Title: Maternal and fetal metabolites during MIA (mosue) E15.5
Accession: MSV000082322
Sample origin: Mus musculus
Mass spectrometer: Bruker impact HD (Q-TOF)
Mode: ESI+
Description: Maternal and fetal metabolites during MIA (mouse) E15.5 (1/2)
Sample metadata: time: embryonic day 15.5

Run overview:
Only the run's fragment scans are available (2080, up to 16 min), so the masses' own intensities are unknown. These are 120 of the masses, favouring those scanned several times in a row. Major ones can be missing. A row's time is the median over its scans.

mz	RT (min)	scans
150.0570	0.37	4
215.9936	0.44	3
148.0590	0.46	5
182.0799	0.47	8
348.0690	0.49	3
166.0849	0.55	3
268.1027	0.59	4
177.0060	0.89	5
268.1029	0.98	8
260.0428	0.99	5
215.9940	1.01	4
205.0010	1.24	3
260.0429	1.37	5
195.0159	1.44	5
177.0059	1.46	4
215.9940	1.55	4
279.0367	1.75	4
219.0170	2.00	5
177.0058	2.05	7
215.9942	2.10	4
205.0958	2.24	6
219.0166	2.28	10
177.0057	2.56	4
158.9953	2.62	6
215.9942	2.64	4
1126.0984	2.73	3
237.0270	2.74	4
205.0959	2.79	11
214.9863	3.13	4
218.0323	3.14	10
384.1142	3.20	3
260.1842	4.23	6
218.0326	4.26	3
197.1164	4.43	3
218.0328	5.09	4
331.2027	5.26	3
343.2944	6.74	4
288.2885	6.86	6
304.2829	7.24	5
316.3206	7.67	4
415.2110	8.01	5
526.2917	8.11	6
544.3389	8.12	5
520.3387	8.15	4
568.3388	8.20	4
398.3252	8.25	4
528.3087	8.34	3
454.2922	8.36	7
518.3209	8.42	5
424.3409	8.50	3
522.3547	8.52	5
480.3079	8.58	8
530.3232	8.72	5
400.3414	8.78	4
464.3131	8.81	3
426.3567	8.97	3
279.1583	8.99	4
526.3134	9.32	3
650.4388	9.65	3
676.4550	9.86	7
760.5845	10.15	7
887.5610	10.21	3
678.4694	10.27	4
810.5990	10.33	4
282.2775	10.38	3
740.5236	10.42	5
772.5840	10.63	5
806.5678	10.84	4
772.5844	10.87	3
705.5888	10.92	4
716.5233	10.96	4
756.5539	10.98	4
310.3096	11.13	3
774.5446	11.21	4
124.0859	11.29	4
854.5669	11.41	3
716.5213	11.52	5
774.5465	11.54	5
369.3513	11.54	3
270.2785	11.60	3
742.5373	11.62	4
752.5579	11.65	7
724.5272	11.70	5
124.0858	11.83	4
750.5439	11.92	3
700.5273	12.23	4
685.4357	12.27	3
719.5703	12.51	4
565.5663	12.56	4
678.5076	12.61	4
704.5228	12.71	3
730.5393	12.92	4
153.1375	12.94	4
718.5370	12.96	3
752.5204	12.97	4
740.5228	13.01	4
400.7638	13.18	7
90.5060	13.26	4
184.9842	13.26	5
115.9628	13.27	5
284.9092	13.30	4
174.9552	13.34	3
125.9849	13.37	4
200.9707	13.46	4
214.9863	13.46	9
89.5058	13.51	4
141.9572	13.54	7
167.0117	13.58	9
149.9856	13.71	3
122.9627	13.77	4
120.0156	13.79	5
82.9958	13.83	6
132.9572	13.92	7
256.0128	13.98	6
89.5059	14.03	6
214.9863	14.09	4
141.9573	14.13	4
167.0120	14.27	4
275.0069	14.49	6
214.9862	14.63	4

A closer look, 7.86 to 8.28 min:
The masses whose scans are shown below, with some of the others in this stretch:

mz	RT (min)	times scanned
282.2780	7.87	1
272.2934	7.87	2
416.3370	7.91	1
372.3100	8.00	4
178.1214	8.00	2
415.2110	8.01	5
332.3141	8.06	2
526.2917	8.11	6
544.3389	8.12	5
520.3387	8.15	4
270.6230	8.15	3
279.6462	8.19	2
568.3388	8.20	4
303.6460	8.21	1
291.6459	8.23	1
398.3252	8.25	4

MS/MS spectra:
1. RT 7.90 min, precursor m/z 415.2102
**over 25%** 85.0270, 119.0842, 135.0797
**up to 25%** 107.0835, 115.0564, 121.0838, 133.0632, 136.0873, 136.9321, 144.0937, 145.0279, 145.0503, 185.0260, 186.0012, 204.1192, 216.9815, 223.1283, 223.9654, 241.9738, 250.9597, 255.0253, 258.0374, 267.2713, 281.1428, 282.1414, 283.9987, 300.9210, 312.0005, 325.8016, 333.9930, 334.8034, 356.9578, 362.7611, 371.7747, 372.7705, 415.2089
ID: C24H31O6+; most likely C24H30O6 as [M+H]+. No structure assigned.
Assigned peaks:
  m/z 85.0270 C4H5O2+
  m/z 119.0842 C9H11+
  m/z 133.0632 C9H9O+
  m/z 135.0797 C9H11O+
  m/z 145.0279 C9H5O2+
  m/z 415.2089 C24H31O6+ (precursor)
Structure candidates for C24H30O6 [M+H]+, most likely first:
  Dimethyldibenzylidene sorbitol, Cc1ccc(C2OC3COC(c4ccc(C)c(C)c4)OC3C(C(O)CO)O2)cc1C, p=0.12
  CCc1ccc(C2OC3COC(c4ccc(CC)cc4)OC3C(C(O)CO)O2)cc1, p=0.10
  Cc1ccc(C2OC3COC(c4ccc(C)cc4C)OC3C(C(O)CO)O2)c(C)c1, p=0.04
  none of these, p=0.74

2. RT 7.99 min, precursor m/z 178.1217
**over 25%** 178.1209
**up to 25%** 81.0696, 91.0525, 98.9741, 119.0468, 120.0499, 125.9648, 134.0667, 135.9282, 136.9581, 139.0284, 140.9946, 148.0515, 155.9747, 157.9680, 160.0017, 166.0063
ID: Best ion formula, uncertain: C11H16NO+. This scan alone may not settle the call.

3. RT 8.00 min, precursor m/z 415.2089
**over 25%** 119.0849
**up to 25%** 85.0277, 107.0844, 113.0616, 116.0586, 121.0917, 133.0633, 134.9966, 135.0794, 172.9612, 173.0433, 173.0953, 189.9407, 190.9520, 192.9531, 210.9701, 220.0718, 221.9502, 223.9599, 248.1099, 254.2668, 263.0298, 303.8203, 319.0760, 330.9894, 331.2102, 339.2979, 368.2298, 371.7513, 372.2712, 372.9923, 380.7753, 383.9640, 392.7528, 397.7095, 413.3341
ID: Best ion formula, uncertain: C22H32NaO6+.
Assigned peaks:
  m/z 119.0849 C9H11+
  m/z 135.0794 C9H11O+
  m/z 173.0953 C12H13O+

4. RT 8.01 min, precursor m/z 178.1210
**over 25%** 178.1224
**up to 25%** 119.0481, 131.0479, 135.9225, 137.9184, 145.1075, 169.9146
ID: Best ion formula, uncertain: C11H16NO+. This scan alone may not settle the call.

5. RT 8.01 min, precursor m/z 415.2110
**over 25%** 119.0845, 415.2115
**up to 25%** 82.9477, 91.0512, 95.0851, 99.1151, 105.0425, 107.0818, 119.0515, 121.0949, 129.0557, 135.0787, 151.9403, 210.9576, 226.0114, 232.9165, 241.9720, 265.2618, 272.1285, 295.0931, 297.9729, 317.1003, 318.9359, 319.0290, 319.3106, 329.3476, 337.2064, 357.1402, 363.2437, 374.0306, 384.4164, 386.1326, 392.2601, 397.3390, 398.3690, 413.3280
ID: Best ion formula, uncertain: C24H31O6+. This scan alone may not settle the call.
Assigned peaks:
  m/z 95.0851 C7H11+
  m/z 119.0845 C9H11+
  m/z 317.1003 C17H17O6+ (loss of C7H14)
  m/z 415.2115 C24H31O6+ (precursor)

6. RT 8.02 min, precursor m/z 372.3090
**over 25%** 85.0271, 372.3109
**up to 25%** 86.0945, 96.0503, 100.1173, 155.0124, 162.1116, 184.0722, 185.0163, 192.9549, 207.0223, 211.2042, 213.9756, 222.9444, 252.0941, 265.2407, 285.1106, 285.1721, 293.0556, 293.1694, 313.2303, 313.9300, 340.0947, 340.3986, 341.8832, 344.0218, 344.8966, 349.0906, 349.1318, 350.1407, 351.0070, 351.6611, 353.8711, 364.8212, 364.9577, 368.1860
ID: Composition C21H42NO4+; not identified further.
Assigned peaks:
  m/z 85.0271 C4H5O2+
  m/z 162.1116 C7H16NO3+
  m/z 211.2042 C14H27O+
  m/z 372.3109 C21H42NO4+ (precursor)

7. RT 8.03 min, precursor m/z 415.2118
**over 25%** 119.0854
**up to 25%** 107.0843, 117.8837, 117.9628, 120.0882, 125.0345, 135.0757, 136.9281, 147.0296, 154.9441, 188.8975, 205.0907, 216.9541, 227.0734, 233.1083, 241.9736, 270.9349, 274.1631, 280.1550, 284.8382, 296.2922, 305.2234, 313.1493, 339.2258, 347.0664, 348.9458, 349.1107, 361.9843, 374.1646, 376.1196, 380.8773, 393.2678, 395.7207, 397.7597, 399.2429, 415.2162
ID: Best ion formula, uncertain: C24H31O6+.
Assigned peaks:
  m/z 107.0843 C8H11+
  m/z 119.0854 C9H11+

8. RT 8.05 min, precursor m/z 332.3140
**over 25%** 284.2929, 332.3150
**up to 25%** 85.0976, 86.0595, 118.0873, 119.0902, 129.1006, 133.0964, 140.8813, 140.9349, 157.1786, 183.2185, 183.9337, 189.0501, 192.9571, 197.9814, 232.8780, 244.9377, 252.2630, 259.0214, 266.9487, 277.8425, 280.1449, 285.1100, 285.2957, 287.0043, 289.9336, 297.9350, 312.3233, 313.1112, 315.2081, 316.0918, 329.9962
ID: Best ion formula, uncertain: C19H42NO3+. This scan alone may not settle the call.
Assigned peaks:
  m/z 86.0595 C4H8NO+
  m/z 284.2929 C18H38NO+ (loss of CH4O2)
  m/z 332.3150 C19H42NO3+ (precursor)

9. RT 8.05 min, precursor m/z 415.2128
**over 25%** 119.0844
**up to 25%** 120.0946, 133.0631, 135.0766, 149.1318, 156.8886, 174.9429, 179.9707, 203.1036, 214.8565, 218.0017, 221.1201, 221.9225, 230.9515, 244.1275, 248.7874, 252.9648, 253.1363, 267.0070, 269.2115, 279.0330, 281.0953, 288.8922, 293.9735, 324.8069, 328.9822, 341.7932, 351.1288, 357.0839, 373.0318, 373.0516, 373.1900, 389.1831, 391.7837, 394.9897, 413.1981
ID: Best ion formula, uncertain: C24H31O6+. This scan alone may not settle the call. Much of the strong signal is not assigned to this ion.

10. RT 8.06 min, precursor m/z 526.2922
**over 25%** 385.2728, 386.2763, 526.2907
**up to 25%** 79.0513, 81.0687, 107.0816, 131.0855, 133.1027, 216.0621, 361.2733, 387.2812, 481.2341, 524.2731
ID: Level 3: LPE 22:6 | C27H44NO7P | [M+H]+.
Assigned peaks:
  m/z 385.2728 C25H37O3+
  m/z 526.2907 C27H45NO7P+ (precursor)

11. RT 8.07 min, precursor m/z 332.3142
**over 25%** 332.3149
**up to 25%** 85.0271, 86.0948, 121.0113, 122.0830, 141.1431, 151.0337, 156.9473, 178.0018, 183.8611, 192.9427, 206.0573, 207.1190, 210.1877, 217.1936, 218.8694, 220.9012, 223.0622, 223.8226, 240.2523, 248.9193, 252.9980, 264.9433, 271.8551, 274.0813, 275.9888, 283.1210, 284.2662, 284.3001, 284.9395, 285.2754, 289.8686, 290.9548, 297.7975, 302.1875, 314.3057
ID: Best ion formula, uncertain: C19H42NO3+. This scan alone may not settle the call.

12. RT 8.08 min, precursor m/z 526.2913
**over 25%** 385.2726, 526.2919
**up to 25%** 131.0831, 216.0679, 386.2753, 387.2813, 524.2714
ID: Level 3: LPE 22:6 | C27H44NO7P | [M+H]+. The chain is known only by its carbons and double bonds.
Assigned peaks:
  m/z 385.2726 C25H37O3+
  m/z 526.2919 C27H45NO7P+ (precursor)

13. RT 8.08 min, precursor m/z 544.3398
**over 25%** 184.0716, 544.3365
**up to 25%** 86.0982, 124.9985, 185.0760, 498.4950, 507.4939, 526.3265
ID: C28H51NO7P+; most likely C28H50NO7P as [M+H]+. No structure assigned.
Assigned peaks:
  m/z 184.0716 C5H15NO4P+
  m/z 544.3365 C28H51NO7P+ (precursor)

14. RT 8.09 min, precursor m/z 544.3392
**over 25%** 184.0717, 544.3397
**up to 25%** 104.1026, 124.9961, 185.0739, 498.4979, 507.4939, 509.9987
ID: C28H51NO7P+; most likely C28H50NO7P as [M+H]+. No structure assigned. This scan alone may not settle the call.
Assigned peaks:
  m/z 184.0717 C5H15NO4P+
  m/z 544.3397 C28H51NO7P+ (precursor)

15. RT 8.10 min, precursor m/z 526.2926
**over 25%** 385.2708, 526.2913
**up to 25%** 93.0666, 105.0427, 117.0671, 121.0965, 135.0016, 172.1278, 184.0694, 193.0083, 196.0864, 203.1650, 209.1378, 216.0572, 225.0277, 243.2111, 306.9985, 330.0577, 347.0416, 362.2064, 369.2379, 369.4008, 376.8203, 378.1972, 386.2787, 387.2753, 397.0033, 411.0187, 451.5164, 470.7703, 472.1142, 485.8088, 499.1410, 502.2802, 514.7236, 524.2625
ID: lysophosphatidylethanolamine; LPE 22:6; C27H44NO7P; [M+H]+.
Assigned peaks:
  m/z 385.2708 C25H37O3+
  m/z 386.2787 C21H41NO3P+
  m/z 526.2913 C27H45NO7P+ (precursor)

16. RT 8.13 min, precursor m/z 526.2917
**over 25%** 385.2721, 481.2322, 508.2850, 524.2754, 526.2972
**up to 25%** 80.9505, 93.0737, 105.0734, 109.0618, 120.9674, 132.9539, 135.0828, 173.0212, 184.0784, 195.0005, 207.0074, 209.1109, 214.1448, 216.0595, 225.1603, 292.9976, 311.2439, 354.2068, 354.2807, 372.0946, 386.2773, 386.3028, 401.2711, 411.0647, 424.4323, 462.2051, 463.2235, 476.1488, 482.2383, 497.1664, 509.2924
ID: The ion is best explained as C27H45NO7P+.
Assigned peaks:
  m/z 120.9674 C2H2O4P+
  m/z 225.1603 C10H26O3P+
  m/z 385.2721 C25H37O3+
  m/z 386.3028 C25H40NO2+
  m/z 463.2235 C25H36O6P+
  m/z 481.2322 C25H38O7P+ (loss of C2H7N)

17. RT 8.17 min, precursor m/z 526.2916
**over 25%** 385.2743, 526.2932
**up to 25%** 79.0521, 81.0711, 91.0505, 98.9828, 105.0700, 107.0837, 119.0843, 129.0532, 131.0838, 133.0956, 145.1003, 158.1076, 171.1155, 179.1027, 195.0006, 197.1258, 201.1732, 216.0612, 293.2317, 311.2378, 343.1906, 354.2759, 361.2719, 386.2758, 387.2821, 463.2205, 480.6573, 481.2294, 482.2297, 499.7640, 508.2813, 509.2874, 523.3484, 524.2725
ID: Lipid: LPE 22:6 (C27H44NO7P, [M+H]+). The chain is known only by its carbons and double bonds.
Assigned peaks:
  m/z 98.9828 H4O4P+
  m/z 105.0700 C8H9+
  m/z 119.0843 C9H11+
  m/z 129.0532 C6H9O3+
  m/z 131.0838 C10H11+
  m/z 145.1003 C11H13+
  m/z 171.1155 C13H15+
  m/z 216.0612 C5H15NO6P+
  m/z 361.2719 C23H37O3+
  m/z 463.2205 C25H36O6P+
  m/z 481.2294 C25H38O7P+ (loss of C2H7N)
  m/z 482.2297 C24H37NO7P+ (loss of C3H8)
  m/z 508.2813 C27H43NO6P+ (loss of H2O)
  m/z 526.2932 C27H45NO7P+ (precursor)

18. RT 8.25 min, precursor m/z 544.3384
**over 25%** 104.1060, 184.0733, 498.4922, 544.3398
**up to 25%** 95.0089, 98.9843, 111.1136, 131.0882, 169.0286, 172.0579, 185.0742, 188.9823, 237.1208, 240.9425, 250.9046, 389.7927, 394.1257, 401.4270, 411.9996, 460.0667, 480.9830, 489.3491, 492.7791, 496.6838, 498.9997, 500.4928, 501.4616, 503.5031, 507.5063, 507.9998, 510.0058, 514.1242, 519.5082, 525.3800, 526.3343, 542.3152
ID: Lipid: LPC 20:4 (C28H50NO7P, [M+H]+).
Assigned peaks:
  m/z 98.9843 H4O4P+
  m/z 104.1060 C5H14NO+
  m/z 184.0733 C5H15NO4P+
  m/z 544.3398 C28H51NO7P+ (precursor)

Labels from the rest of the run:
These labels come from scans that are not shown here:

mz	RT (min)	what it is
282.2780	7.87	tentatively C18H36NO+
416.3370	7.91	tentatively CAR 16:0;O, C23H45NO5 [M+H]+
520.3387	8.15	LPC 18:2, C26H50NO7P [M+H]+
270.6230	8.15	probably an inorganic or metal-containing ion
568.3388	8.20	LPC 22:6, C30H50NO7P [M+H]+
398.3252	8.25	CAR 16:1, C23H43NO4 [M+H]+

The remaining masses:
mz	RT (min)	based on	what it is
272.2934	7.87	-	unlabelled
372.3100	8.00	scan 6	C21H42NO4+
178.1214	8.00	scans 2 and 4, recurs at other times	tentatively C11H16NO+ (perhaps background, or a peak's tail)
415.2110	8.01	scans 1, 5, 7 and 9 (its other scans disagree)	probably C24H30O6 [M+H]+
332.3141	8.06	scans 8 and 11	tentatively C19H42NO3+
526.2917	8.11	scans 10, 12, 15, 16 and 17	LPE 22:6, C27H44NO7P [M+H]+
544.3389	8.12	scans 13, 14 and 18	LPC 20:4, C28H50NO7P [M+H]+
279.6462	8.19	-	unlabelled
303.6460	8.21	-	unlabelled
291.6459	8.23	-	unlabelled